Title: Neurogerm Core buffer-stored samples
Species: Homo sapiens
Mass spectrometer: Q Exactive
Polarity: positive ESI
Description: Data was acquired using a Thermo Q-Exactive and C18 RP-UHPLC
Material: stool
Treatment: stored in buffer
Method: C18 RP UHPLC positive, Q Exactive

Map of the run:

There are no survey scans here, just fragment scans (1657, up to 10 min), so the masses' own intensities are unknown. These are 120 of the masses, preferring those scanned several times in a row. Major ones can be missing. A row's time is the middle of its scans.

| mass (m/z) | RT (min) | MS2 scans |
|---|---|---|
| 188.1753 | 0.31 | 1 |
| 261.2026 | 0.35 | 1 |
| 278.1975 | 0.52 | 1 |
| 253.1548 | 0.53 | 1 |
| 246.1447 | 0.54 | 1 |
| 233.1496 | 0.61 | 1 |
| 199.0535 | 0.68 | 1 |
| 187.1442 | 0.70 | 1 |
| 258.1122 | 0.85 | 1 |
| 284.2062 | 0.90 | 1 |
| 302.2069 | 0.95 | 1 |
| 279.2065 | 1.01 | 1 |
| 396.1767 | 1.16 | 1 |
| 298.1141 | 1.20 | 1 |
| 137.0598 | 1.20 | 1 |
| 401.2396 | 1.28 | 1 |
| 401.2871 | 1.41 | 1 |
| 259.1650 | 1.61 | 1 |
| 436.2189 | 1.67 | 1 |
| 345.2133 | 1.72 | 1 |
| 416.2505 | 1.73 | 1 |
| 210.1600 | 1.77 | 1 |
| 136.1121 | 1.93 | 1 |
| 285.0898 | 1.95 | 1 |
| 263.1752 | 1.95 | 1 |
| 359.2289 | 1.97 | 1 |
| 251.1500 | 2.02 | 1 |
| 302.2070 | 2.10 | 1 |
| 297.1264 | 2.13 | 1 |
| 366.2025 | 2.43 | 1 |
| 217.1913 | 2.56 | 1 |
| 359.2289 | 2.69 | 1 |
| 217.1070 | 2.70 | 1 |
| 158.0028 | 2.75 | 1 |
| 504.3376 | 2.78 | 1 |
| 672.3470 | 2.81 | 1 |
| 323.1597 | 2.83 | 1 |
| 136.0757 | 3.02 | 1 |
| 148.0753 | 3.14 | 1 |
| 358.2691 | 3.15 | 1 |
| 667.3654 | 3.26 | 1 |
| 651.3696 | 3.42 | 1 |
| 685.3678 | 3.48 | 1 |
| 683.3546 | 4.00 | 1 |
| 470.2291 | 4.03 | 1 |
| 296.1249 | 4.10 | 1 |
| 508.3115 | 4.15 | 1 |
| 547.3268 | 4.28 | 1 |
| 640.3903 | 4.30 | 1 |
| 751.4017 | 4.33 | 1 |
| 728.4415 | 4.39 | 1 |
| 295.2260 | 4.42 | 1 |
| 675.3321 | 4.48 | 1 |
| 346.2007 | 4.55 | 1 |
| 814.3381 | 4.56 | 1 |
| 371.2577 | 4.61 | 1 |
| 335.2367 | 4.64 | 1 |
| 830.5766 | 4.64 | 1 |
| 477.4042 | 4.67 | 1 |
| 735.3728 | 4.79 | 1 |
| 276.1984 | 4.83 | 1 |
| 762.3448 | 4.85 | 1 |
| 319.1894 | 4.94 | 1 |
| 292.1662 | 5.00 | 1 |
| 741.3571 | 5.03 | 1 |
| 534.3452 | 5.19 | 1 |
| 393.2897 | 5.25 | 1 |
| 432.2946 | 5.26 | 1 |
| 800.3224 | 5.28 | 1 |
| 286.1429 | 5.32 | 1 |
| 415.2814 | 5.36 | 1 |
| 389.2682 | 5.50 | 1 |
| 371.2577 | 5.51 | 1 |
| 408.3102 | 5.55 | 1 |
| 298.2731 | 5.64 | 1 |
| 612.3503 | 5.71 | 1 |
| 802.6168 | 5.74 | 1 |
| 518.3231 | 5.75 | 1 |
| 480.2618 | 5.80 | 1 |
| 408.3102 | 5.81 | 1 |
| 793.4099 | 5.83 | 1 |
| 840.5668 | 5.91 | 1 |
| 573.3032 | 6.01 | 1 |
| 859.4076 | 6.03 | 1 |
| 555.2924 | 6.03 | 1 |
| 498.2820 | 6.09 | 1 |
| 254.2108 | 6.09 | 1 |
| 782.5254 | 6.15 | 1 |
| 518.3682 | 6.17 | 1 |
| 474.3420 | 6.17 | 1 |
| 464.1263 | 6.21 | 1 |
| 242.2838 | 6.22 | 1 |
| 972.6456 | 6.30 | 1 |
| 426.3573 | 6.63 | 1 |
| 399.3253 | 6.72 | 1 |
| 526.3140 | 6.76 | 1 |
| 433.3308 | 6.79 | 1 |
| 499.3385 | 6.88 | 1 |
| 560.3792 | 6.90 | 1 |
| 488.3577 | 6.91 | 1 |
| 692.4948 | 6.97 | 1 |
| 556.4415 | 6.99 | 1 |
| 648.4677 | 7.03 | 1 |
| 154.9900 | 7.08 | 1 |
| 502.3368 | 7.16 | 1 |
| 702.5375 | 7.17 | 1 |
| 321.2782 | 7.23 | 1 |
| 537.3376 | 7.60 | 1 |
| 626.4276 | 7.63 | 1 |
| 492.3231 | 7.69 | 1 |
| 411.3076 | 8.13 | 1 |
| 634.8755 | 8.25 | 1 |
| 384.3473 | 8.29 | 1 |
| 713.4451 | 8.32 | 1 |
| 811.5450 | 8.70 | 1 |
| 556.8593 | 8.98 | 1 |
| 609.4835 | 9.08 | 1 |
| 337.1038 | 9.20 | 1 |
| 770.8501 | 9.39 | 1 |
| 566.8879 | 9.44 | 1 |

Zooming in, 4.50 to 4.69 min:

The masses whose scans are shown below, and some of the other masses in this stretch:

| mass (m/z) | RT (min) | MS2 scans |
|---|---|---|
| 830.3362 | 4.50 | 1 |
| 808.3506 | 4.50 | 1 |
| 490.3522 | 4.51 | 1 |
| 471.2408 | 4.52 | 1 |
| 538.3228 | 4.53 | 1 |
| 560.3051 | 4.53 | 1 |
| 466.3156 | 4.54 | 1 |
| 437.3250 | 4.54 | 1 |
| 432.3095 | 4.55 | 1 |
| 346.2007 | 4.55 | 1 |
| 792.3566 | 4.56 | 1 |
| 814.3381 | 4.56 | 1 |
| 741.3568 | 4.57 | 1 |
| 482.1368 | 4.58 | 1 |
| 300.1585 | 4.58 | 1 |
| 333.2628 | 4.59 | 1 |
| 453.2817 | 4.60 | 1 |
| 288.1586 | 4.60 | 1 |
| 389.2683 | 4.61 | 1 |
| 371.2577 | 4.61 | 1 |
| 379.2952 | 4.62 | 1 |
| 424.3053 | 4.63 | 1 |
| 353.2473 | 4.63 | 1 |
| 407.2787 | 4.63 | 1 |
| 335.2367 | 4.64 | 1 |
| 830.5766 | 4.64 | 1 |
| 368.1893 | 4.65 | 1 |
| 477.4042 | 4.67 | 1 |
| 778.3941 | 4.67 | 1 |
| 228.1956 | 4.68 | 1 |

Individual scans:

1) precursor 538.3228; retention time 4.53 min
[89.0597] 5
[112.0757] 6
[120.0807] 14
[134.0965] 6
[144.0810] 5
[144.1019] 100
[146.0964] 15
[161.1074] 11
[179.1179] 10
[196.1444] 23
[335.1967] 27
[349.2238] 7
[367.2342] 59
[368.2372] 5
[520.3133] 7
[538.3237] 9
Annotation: Likely COC(=O)NC(C(=O)NNCC(O)C(Cc1ccccc1)NC(=O)C(NC(=O)OC)C(C)(C)C)C(C)(C)C (C26H43N5O7, [M+H]+). (p = 0.76). Likely class: Carboxylic acids and derivatives.
Fragment ions: 112.0757 C6H10NO+; 120.0807 C8H10N+; 134.0965 C9H12N+; 144.0810 C10H10N+; 144.1019 C7H14NO2+ (piece *C(NC(=O)OC)C(C)(C)C); 146.0964 C10H12N+; 161.1074 C10H13N2+; 179.1179 C10H15N2O+; 196.1444 C10H18N3O+; 335.1967 C18H27N2O4+ (piece *CC(O)C(Cc1ccccc1)NC(=O)C(NC(=O)OC)C(C)(C)C); 349.2238 C18H29N4O3+; 367.2342 C18H31N4O4+; 520.3133 C26H42N5O6+ (loss of H2O); 538.3237 C26H44N5O7+ precursor
Chance of each structure for C26H43N5O7 [M+H]+: COC(=O)NC(C(=O)NNCC(O)C(Cc1ccccc1)NC(=O)C(NC(=O)OC)C(C)(C)C)C(C)(C)C (0.76); other (0.24)

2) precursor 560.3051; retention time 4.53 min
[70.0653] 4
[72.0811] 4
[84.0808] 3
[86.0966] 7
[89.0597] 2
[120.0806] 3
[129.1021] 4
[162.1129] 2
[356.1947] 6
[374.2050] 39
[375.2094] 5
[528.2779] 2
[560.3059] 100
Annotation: Comes out with scan 1, and together they fit one molecule, C26H43N5O7, as [M+H]+ there and [M+Na]+ here. Likely COC(=O)NC(C(=O)NNCC(O)C(Cc1ccccc1)NC(=O)C(NC(=O)OC)C(C)(C)C)C(C)(C)C (C26H43N5O7, [M+Na]+). (p = 0.72). Likely class: Carboxylic acids and derivatives. This ion alone may not settle the call.
Fragment ions: 70.0653 C4H8N+; 72.0811 C4H10N+ valine immonium; 84.0808 C5H10N+; 86.0966 C5H12N+; 120.0806 C8H10N+; 129.1021 C6H13N2O+; 162.1129 C7H16NO3+; 356.1947 C18H27N3NaO3+; 528.2779 C25H39N5NaO6+ (loss of CH4O); 560.3059 C26H43N5NaO7+ precursor

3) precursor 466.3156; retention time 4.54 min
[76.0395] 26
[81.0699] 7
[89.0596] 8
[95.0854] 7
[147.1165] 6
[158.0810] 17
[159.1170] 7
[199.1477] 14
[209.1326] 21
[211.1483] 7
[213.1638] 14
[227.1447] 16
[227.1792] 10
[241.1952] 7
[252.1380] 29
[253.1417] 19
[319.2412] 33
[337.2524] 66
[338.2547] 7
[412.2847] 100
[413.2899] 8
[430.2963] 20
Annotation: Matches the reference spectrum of glycocholic acid. Formula C26H43NO6, ion [M+H]+, structure CC(CCC(=O)NCC(=O)O)C1CCC2C3C(O)CC4CC(O)CCC4(C)C3CC(O)C12C. (Lipids and lipid-like molecules / Steroids and steroid derivatives).
Fragment ions: 76.0395 C2H6NO2+; 81.0699 C6H9+; 95.0854 C7H11+; 147.1165 C11H15+; 158.0810 C7H12NO3+ (piece *C(C)CCC(=O)NCC(=O)O); 159.1170 C12H15+; 199.1477 C15H19+; 209.1326 C16H17+; 211.1483 C16H19+; 213.1638 C16H21+; 227.1792 C17H23+; 241.1952 C18H25+; 319.2412 C24H31+; 337.2524 C24H33O+; 412.2847 C26H38NO3+ (loss of 3 H2O); 430.2963 C26H40NO4+ (loss of 2 H2O)

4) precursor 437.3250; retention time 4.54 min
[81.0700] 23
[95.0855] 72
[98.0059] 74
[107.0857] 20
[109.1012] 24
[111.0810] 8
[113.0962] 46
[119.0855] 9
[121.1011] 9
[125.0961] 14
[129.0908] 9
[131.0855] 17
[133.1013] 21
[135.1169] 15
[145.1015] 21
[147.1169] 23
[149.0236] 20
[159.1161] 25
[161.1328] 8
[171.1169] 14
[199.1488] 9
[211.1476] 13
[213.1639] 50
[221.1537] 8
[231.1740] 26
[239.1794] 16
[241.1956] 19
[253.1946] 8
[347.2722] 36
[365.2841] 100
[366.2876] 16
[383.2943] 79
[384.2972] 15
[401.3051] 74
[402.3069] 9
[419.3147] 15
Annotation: Likely formula C26H44O5 ([M+H]+, ion C26H45O5+). (p = 0.77). Likely class: Steroids and steroid derivatives.
Fragment ions: 81.0700 C6H9+; 95.0855 C7H11+; 107.0857 C8H11+; 109.1012 C8H13+; 111.0810 C7H11O+; 113.0962 C7H13O+; 119.0855 C9H11+; 121.1011 C9H13+; 125.0961 C8H13O+; 129.0908 C7H13O2+; 131.0855 C10H11+; 133.1013 C10H13+; 135.1169 C10H15+; 145.1015 C11H13+; 147.1169 C11H15+; 149.0236 C8H5O3+; 159.1161 C12H15+; 161.1328 C12H17+; 171.1169 C13H15+; 199.1488 C15H19+; 211.1476 C16H19+; 213.1639 C16H21+; 221.1537 C14H21O2+; 231.1740 C16H23O+; 239.1794 C18H23+; 347.2722 C26H35+; 365.2841 C26H37O+; 383.2943 C26H39O2+ (loss of 3 H2O); 401.3051 C26H41O3+ (loss of 2 H2O); 419.3147 C26H43O4+ (loss of H2O)

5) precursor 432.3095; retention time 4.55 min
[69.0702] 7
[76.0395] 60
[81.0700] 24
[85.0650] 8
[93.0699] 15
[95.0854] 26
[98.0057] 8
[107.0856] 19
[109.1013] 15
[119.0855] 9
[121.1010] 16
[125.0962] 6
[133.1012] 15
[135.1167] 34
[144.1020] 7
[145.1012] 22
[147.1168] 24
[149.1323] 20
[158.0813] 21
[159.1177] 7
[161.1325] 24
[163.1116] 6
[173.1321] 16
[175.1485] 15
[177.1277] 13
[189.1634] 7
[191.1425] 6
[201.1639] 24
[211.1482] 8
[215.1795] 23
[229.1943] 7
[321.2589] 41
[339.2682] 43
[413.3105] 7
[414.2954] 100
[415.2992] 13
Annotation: The ion is C26H42NO4+. (p = 1.00). Likely class: Steroids and steroid derivatives.
Fragment ions: 69.0702 C5H9+; 76.0395 C2H6NO2+; 81.0700 C6H9+; 85.0650 C5H9O+; 93.0699 C7H9+; 95.0854 C7H11+; 107.0856 C8H11+; 109.1013 C8H13+; 119.0855 C9H11+; 121.1010 C9H13+; 125.0962 C8H13O+; 133.1012 C10H13+; 135.1167 C10H15+; 144.1020 C7H14NO2+; 145.1012 C11H13+; 147.1168 C11H15+; 149.1323 C11H17+; 158.0813 C7H12NO3+; 159.1177 C12H15+; 161.1325 C12H17+; 163.1116 C11H15O+; 173.1321 C13H17+; 175.1485 C13H19+; 177.1277 C12H17O+; 189.1634 C14H21+; 191.1425 C13H19O+; 201.1639 C15H21+; 211.1482 C16H19+; 215.1795 C16H23+; 229.1943 C17H25+; 321.2589 C24H33+; 339.2682 C24H35O+ (loss of C2H7NO3)

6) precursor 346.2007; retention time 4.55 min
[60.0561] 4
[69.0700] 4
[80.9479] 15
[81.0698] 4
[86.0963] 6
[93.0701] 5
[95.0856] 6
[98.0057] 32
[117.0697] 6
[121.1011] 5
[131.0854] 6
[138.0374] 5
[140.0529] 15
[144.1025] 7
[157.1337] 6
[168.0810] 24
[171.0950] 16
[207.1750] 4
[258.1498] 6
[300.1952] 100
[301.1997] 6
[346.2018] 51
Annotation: The ion is C20H28NO4+. (p = 0.92).
Fragment ions: 69.0700 C5H9+; 81.0698 C6H9+; 86.0963 C5H12N+; 93.0701 C7H9+; 95.0856 C7H11+; 117.0697 C9H9+; 121.1011 C9H13+; 131.0854 C10H11+; 144.1025 C7H14NO2+; 168.0810 C12H10N+; 207.1750 C14H23O+; 258.1498 C16H20NO2+ (loss of C4H8O2); 300.1952 C19H26NO2+ (loss of CH2O2); 346.2018 C20H28NO4+ precursor

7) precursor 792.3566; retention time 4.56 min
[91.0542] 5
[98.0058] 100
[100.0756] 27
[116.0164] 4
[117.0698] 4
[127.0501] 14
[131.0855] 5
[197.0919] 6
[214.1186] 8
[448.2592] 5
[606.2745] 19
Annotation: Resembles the [M+H]+ spectrum of Cobicistat (CC(C)c1nc(CN(C)C(=O)NC(CCN2CCOCC2)C(=O)NC(CCC(Cc2ccccc2)NC(=O)OCc2cncs2)Cc2ccccc2)cs1, m/z 776.3622); the precursor differs by +O. That gives C40H53N7O6S2 ([M+H]+). Probably an extra oxygen (hydroxylated or oxidized form); the site is not known.
Fragment ions: 91.0542 C7H7+; 98.0058 C4H4NS+; 100.0756 C5H10NO+; 116.0164 C4H6NOS+; 117.0698 C9H9+; 127.0501 C5H7N2O2+; 131.0855 C10H11+; 197.0919 C9H13N2O3+; 214.1186 C9H16N3O3+; 606.2745 C32H40N5O5S+

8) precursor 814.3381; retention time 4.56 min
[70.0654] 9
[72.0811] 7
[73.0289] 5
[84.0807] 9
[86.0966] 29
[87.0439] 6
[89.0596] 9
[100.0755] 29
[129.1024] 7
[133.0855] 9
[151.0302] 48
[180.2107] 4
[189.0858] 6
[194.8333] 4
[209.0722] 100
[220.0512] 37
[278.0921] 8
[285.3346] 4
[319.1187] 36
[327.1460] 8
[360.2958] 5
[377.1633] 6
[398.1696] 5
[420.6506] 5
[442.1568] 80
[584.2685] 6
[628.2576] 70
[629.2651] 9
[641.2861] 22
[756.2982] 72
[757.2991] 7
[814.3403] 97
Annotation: Comes out with scan 7, and the two masses fit one molecule, C40H53N7O6S2, as [M+H]+ there and [M+Na]+ here. That would make the ion C40H53N7NaO6S2+.
Fragment ions: 70.0654 C4H8N+; 72.0811 C4H10N+; 73.0289 C3H5O2+; 84.0807 C5H10N+; 86.0966 C5H12N+; 87.0439 C4H7O2+; 100.0755 C5H10NO+; 129.1024 C6H13N2O+; 151.0302 C5H8N2NaS+; 189.0858 C6H10N6Na+; 209.0722 C8H14N2NaOS+; 360.2958 C17H38N5O3+; 814.3403 C40H53N7NaO6S2+ precursor
Chance of each structure for C40H53N7O6S2 [M+Na]+: CN(Cc1csc(C(C)(C)O)n1)C(=O)NC(CCN1CCOCC1)C(=O)NC(CCC(Cc1ccccc1)NC(=O)OCc1cncs1)Cc1ccccc1 (0.49); CC(CO)c1nc(CN(C)C(=O)NC(CCN2CCOCC2)C(=O)NC(CCC(Cc2ccccc2)NC(=O)OCc2cncs2)Cc2ccccc2)cs1 (in silico) (0.03); other (0.48)

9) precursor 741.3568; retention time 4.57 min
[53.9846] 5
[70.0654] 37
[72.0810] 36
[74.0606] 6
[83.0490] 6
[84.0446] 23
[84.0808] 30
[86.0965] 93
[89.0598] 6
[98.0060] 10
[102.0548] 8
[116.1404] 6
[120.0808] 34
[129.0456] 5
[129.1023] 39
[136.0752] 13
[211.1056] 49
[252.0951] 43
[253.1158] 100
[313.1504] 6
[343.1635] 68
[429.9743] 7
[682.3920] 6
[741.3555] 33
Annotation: Low-mass fragments fit 129.1023 C6H13N2O+, 120.0808 C8H10N+, 102.0548 C4H8NO2+, 89.0598 C4H9O2+, 86.0965 C5H12N+, 84.0808 C5H10N+, 84.0446 C4H6NO+, 83.0490 C5H7O+, 74.0606 C3H8NO+, 72.0810 C4H10N+, 70.0654 C4H8N+.

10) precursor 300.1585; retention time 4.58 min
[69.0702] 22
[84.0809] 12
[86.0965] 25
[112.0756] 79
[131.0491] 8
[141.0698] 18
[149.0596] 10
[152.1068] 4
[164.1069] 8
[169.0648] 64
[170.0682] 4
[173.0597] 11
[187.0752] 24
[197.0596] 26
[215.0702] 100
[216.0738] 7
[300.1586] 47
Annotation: Tentatively O=C(C=CC=CC=Cc1ccc(O)c(O)c1)N1CCCCC1 (C18H21NO3, [M+H]+). (p = 0.56).
Fragment ions: 69.0702 C5H9+; 84.0809 C5H10N+; 86.0965 C5H12N+; 112.0756 C6H10NO+; 131.0491 C9H7O+; 141.0698 C11H9+; 149.0596 C9H9O2+; 152.1068 C9H14NO+; 164.1069 C10H14NO+; 169.0648 C12H9O+; 173.0597 C11H9O2+; 187.0752 C12H11O2+; 197.0596 C13H9O2+; 215.0702 C13H11O3+ (loss of C5H11N); 300.1586 C18H22NO3+ precursor
Chance of each structure for C18H21NO3 [M+H]+: O=C(C=CC=CC=Cc1ccc(O)c(O)c1)N1CCCCC1 (0.56); other (0.44)

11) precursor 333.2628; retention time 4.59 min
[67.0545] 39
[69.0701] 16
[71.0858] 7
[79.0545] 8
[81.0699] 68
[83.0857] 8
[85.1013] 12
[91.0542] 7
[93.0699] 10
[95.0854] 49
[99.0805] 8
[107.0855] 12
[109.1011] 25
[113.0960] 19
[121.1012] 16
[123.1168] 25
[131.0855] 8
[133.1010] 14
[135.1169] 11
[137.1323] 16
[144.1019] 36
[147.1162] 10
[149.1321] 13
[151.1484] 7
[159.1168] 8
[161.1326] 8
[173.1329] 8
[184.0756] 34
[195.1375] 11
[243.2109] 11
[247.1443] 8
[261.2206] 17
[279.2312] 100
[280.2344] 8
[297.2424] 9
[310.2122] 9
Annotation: Neutral losses: 3 H2O to 279.2312. Low-mass fragments fit 173.1329 C13H17+, 161.1326 C12H17+, 159.1168 C12H15+, 151.1484 C11H19+, 137.1323 C10H17+, 135.1169 C10H15+, 133.1010 C10H13+, 131.0855 C10H11+, 123.1168 C9H15+, 121.1012 C9H13+, 113.0960 C7H13O+, 109.1011 C8H13+, 107.0855 C8H11+, 99.0805 C6H11O+, 95.0854 C7H11+, 93.0699 C7H9+, 91.0542 C7H7+, 85.1013 C6H13+, 83.0857 C6H11+, 81.0699 C6H9+, 79.0545 C6H7+, 71.0858 C5H11+, 69.0701 C5H9+, 67.0545 C5H7+.

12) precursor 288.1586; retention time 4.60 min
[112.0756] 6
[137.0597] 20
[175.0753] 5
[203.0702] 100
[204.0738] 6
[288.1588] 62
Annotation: The ion is C17H22NO3+. (p = 1.00). Likely class: Phenols.
Fragment ions: 112.0756 C6H10NO+; 137.0597 C8H9O2+; 175.0753 C11H11O2+; 203.0702 C12H11O3+ (loss of C5H11N); 288.1588 C17H22NO3+ precursor

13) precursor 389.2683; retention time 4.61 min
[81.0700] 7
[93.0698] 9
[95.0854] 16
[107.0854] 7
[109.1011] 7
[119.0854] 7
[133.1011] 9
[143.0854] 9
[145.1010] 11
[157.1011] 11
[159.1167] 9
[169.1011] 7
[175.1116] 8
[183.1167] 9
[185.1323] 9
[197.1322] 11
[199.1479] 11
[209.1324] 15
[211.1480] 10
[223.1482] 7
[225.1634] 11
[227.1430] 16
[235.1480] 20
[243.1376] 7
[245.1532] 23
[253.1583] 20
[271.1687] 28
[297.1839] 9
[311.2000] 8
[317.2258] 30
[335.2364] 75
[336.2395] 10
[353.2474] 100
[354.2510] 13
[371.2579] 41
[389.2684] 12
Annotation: The ion is C24H37O4+. (p = 1.00). Likely class: Steroids and steroid derivatives.
Fragment ions: 81.0700 C6H9+; 93.0698 C7H9+; 95.0854 C7H11+; 107.0854 C8H11+; 109.1011 C8H13+; 119.0854 C9H11+; 133.1011 C10H13+; 143.0854 C11H11+; 145.1010 C11H13+; 157.1011 C12H13+; 159.1167 C12H15+; 169.1011 C13H13+; 175.1116 C12H15O+; 183.1167 C14H15+; 185.1323 C14H17+; 197.1322 C15H17+; 199.1479 C15H19+; 209.1324 C16H17+; 211.1480 C16H19+; 225.1634 C17H21+; 227.1430 C16H19O+; 243.1376 C16H19O2+; 245.1532 C16H21O2+; 271.1687 C18H23O2+; 311.2000 C21H27O2+; 317.2258 C24H29+; 335.2364 C24H31O+ (loss of 3 H2O); 353.2474 C24H33O2+ (loss of 2 H2O); 371.2579 C24H35O3+ (loss of H2O); 389.2684 C24H37O4+ precursor

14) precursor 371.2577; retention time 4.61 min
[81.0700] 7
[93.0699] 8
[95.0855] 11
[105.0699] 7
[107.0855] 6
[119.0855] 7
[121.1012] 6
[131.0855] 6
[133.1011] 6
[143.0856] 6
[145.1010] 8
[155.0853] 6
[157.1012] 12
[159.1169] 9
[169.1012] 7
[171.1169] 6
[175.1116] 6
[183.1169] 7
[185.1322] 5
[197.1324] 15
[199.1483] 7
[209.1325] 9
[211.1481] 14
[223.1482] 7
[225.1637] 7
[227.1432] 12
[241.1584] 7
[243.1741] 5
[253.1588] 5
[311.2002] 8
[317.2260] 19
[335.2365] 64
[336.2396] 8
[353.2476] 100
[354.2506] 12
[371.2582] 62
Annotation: The ion is C24H35O3+. (p = 1.00). Likely class: Steroids and steroid derivatives.
Fragment ions: 81.0700 C6H9+; 93.0699 C7H9+; 95.0855 C7H11+; 105.0699 C8H9+; 107.0855 C8H11+; 119.0855 C9H11+; 121.1012 C9H13+; 131.0855 C10H11+; 133.1011 C10H13+; 143.0856 C11H11+; 145.1010 C11H13+; 155.0853 C12H11+; 157.1012 C12H13+; 159.1169 C12H15+; 169.1012 C13H13+; 171.1169 C13H15+; 175.1116 C12H15O+; 183.1169 C14H15+; 185.1322 C14H17+; 197.1324 C15H17+; 199.1483 C15H19+; 209.1325 C16H17+; 211.1481 C16H19+; 223.1482 C17H19+; 225.1637 C17H21+; 227.1432 C16H19O+; 241.1584 C17H21O+; 243.1741 C17H23O+; 253.1588 C18H21O+; 311.2002 C21H27O2+ (loss of C3H8O); 317.2260 C24H29+ (loss of 3 H2O); 335.2365 C24H31O+ (loss of 2 H2O); 353.2476 C24H33O2+ (loss of H2O); 371.2582 C24H35O3+ precursor

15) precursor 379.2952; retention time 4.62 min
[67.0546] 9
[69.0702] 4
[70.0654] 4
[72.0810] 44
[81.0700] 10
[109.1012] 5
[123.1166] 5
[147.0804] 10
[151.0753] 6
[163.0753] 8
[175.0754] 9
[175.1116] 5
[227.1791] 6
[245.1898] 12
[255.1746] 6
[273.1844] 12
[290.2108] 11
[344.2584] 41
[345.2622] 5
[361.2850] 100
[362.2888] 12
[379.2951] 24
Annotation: Likely formula C22H38N2O3 ([M+H]+, ion C22H39N2O3+). (p = 0.89).
Fragment ions: 67.0546 C5H7+; 69.0702 C5H9+; 70.0654 C4H8N+; 72.0810 C4H10N+; 81.0700 C6H9+; 109.1012 C8H13+; 123.1166 C9H15+; 147.0804 C10H11O+; 151.0753 C9H11O2+; 163.0753 C10H11O2+; 175.0754 C11H11O2+; 175.1116 C12H15O+; 245.1898 C17H25O+; 290.2108 C18H28NO2+ (loss of C4H11NO); 344.2584 C22H34NO2+ (loss of H2O + NH3); 361.2850 C22H37N2O2+ (loss of H2O); 379.2951 C22H39N2O3+ precursor

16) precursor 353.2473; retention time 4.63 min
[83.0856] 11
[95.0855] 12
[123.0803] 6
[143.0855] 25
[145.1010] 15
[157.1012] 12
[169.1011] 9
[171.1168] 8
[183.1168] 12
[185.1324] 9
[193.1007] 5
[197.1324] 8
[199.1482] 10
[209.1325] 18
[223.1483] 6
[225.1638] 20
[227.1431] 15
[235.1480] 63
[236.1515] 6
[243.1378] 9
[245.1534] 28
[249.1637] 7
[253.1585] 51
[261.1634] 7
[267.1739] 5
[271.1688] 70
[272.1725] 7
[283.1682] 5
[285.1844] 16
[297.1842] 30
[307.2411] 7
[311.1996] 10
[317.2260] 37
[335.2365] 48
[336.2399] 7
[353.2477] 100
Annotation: The ion is C24H33O2+. (p = 0.99). Likely class: Steroids and steroid derivatives.
Fragment ions: 83.0856 C6H11+; 95.0855 C7H11+; 123.0803 C8H11O+; 143.0855 C11H11+; 145.1010 C11H13+; 157.1012 C12H13+; 169.1011 C13H13+; 171.1168 C13H15+; 183.1168 C14H15+; 185.1324 C14H17+; 193.1007 C15H13+; 197.1324 C15H17+; 199.1482 C15H19+; 209.1325 C16H17+; 223.1483 C17H19+; 225.1638 C17H21+; 227.1431 C16H19O+; 235.1480 C18H19+; 243.1378 C16H19O2+; 245.1534 C16H21O2+; 249.1637 C19H21+; 253.1585 C18H21O+; 267.1739 C19H23O+ (loss of C5H10O); 271.1688 C18H23O2+ (loss of C6H10); 283.1682 C19H23O2+ (loss of C5H10); 285.1844 C19H25O2+ (loss of C5H8); 297.1842 C20H25O2+ (loss of C4H8); 307.2411 C23H31+ (loss of CH2O2); 311.1996 C21H27O2+ (loss of C3H6); 317.2260 C24H29+ (loss of 2 H2O); 335.2365 C24H31O+ (loss of H2O); 353.2477 C24H33O2+ precursor

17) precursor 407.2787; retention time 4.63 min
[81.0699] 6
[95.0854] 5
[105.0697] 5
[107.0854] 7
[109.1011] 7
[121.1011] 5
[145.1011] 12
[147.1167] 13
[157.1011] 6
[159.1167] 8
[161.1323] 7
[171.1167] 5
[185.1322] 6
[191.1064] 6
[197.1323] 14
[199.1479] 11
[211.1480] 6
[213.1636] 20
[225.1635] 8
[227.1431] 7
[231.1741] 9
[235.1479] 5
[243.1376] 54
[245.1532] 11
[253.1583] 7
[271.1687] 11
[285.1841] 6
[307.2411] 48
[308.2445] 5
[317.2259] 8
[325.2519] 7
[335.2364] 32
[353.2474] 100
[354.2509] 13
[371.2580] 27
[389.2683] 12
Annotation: Level 2: 3-alpha-7-beta-12-keto | C24H38O5 | [M+H]+ | CC(CCC(=O)O)C1CCC2C3C(O)CC4CC(O)CCC4(C)C3CC(=O)C12C. Belongs to Lipids and lipid-like molecules / Steroids and steroid derivatives.
Fragment ions: 81.0699 C6H9+; 95.0854 C7H11+; 105.0697 C8H9+; 107.0854 C8H11+; 109.1011 C8H13+; 121.1011 C9H13+; 145.1011 C11H13+; 147.1167 C11H15+; 157.1011 C12H13+; 159.1167 C12H15+; 161.1323 C12H17+; 171.1167 C13H15+; 185.1322 C14H17+; 191.1064 C12H15O2+; 197.1323 C15H17+; 199.1479 C15H19+; 211.1480 C16H19+; 213.1636 C16H21+; 231.1741 C16H23O+; 245.1532 C16H21O2+; 307.2411 C23H31+; 317.2259 C24H29+; 325.2519 C23H33O+; 335.2364 C24H31O+; 353.2474 C24H33O2+ (loss of 3 H2O); 371.2580 C24H35O3+ (loss of 2 H2O); 389.2683 C24H37O4+ (loss of H2O)

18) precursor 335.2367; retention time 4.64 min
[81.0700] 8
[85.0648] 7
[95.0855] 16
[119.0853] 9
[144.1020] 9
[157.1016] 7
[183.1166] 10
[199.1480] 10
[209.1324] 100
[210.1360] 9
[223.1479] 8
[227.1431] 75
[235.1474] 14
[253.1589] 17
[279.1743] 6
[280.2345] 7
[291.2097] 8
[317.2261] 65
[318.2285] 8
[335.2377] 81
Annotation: Tentative composition C24H31O+. Possibly formed in the source. (p = 0.85).
Fragment ions: 81.0700 C6H9+; 85.0648 C5H9O+; 95.0855 C7H11+; 119.0853 C9H11+; 157.1016 C12H13+; 183.1166 C14H15+; 199.1480 C15H19+; 209.1324 C16H17+; 223.1479 C17H19+; 227.1431 C16H19O+; 235.1474 C18H19+; 253.1589 C18H21O+ (loss of C6H10); 279.1743 C20H23O+ (loss of C4H8); 291.2097 C22H27+ (loss of C2H4O); 317.2261 C24H29+ (loss of H2O); 335.2377 C24H31O+ precursor

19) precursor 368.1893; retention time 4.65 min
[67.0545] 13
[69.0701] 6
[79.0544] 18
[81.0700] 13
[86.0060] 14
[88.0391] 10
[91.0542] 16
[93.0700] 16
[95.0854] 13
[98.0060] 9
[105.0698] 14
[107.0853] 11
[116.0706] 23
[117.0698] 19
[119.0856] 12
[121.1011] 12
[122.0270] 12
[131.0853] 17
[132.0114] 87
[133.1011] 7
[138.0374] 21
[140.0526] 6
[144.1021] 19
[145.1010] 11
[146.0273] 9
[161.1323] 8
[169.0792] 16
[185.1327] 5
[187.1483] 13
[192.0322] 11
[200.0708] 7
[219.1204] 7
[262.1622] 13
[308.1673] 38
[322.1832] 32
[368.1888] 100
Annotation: Likely formula C19H29NO4S ([M+H]+, ion C19H30NO4S+). (p = 0.88).
Fragment ions: 67.0545 C5H7+; 69.0701 C5H9+; 79.0544 C6H7+; 81.0700 C6H9+; 86.0060 C3H4NS+; 88.0391 C3H6NO2+; 91.0542 C7H7+; 93.0700 C7H9+; 95.0854 C7H11+; 98.0060 C4H4NS+; 105.0698 C8H9+; 107.0853 C8H11+; 116.0706 C5H10NO2+; 117.0698 C9H9+; 119.0856 C9H11+; 121.1011 C9H13+; 122.0270 C3H8NO2S+; 131.0853 C10H11+; 132.0114 C4H6NO2S+; 133.1011 C10H13+; 138.0374 C7H8NS+; 140.0526 C7H10NS+; 144.1021 C7H14NO2+; 145.1010 C11H13+; 146.0273 C5H8NO2S+; 161.1323 C12H17+; 185.1327 C14H17+; 187.1483 C14H19+; 192.0322 C6H10NO4S+; 200.0708 C12H10NO2+; 219.1204 C14H19S+; 262.1622 C16H24NS+; 308.1673 C17H26NO2S+ (loss of C2H4O2); 322.1832 C18H28NO2S+ (loss of CH2O2); 368.1888 C19H30NO4S+ precursor

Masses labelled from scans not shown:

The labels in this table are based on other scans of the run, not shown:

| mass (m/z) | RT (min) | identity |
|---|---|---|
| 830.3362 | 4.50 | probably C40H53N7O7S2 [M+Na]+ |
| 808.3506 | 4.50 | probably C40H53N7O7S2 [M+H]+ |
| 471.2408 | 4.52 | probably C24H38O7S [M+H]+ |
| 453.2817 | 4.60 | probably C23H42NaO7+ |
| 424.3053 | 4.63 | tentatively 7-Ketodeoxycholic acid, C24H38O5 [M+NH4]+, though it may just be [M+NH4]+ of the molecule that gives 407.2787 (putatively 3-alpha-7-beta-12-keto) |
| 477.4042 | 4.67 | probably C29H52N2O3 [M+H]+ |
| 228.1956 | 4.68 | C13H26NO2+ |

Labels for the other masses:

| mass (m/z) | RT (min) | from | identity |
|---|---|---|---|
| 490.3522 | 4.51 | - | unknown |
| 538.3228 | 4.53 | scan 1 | likely COC(=O)NC(C(=O)NNCC(O)C(Cc1ccccc1)NC(=O)C(NC(=O)OC)C(C)(C)C)C(C)(C)C, C26H43N5O7 [M+H]+ |
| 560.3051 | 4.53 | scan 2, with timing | probably [M+Na]+ of the molecule that gives 538.3228 (C26H43N5O7) |
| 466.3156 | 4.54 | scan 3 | putatively glycocholic acid, C26H43NO6 [M+H]+ |
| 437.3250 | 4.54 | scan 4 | probably C26H44O5 [M+H]+ |
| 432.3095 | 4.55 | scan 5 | C26H42NO4+ |
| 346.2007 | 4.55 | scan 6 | C20H28NO4+ |
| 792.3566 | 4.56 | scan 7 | probably C40H53N7O6S2 [M+H]+ |
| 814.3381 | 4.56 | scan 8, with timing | probably [M+Na]+ of the molecule that gives 792.3566 (C40H53N7O6S2) |
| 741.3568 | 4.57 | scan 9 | unknown |
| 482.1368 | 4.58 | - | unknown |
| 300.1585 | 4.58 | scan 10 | tentatively O=C(C=CC=CC=Cc1ccc(O)c(O)c1)N1CCCCC1, C18H21NO3 [M+H]+ |
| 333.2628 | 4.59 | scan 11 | unknown |
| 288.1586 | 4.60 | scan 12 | C17H22NO3+ |
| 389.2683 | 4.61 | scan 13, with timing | probably [M+H-H2O]+ of the molecule that gives 407.2787 (putatively 3-alpha-7-beta-12-keto) |
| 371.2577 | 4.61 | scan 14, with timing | probably [M+H-2H2O]+ of the molecule that gives 407.2787 (putatively 3-alpha-7-beta-12-keto) |
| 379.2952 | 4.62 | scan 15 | probably C22H38N2O3 [M+H]+ |
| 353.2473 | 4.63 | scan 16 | C24H33O2+ |
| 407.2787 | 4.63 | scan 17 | putatively 3-alpha-7-beta-12-keto, C24H38O5 [M+H]+ |
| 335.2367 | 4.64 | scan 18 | tentatively C24H31O+ |
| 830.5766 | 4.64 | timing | probably [2M+NH4]+ of the molecule that gives 407.2787 (putatively 3-alpha-7-beta-12-keto) |
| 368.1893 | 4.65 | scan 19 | probably C19H29NO4S [M+H]+ |
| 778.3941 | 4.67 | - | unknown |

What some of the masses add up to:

- At 4.53 min, 2 masses probably come from one molecule, likely COC(=O)NC(C(=O)NNCC(O)C(Cc1ccccc1)NC(=O)C(NC(=O)OC)C(C)(C)C)C(C)(C)C (C26H43N5O7): 538.3228 [M+H]+ and 560.3051 [M+Na]+.
- At 4.56 min, 2 masses probably come from one molecule, C40H53N7O6S2: 792.3566 [M+H]+ and 814.3381 [M+Na]+.
- At 4.63 min, 4 masses probably come from one molecule, putatively 3-alpha-7-beta-12-keto (C24H38O5): 407.2787 [M+H]+, 389.2683 [M+H-H2O]+, 371.2577 [M+H-2H2O]+ and 830.5766 [2M+NH4]+.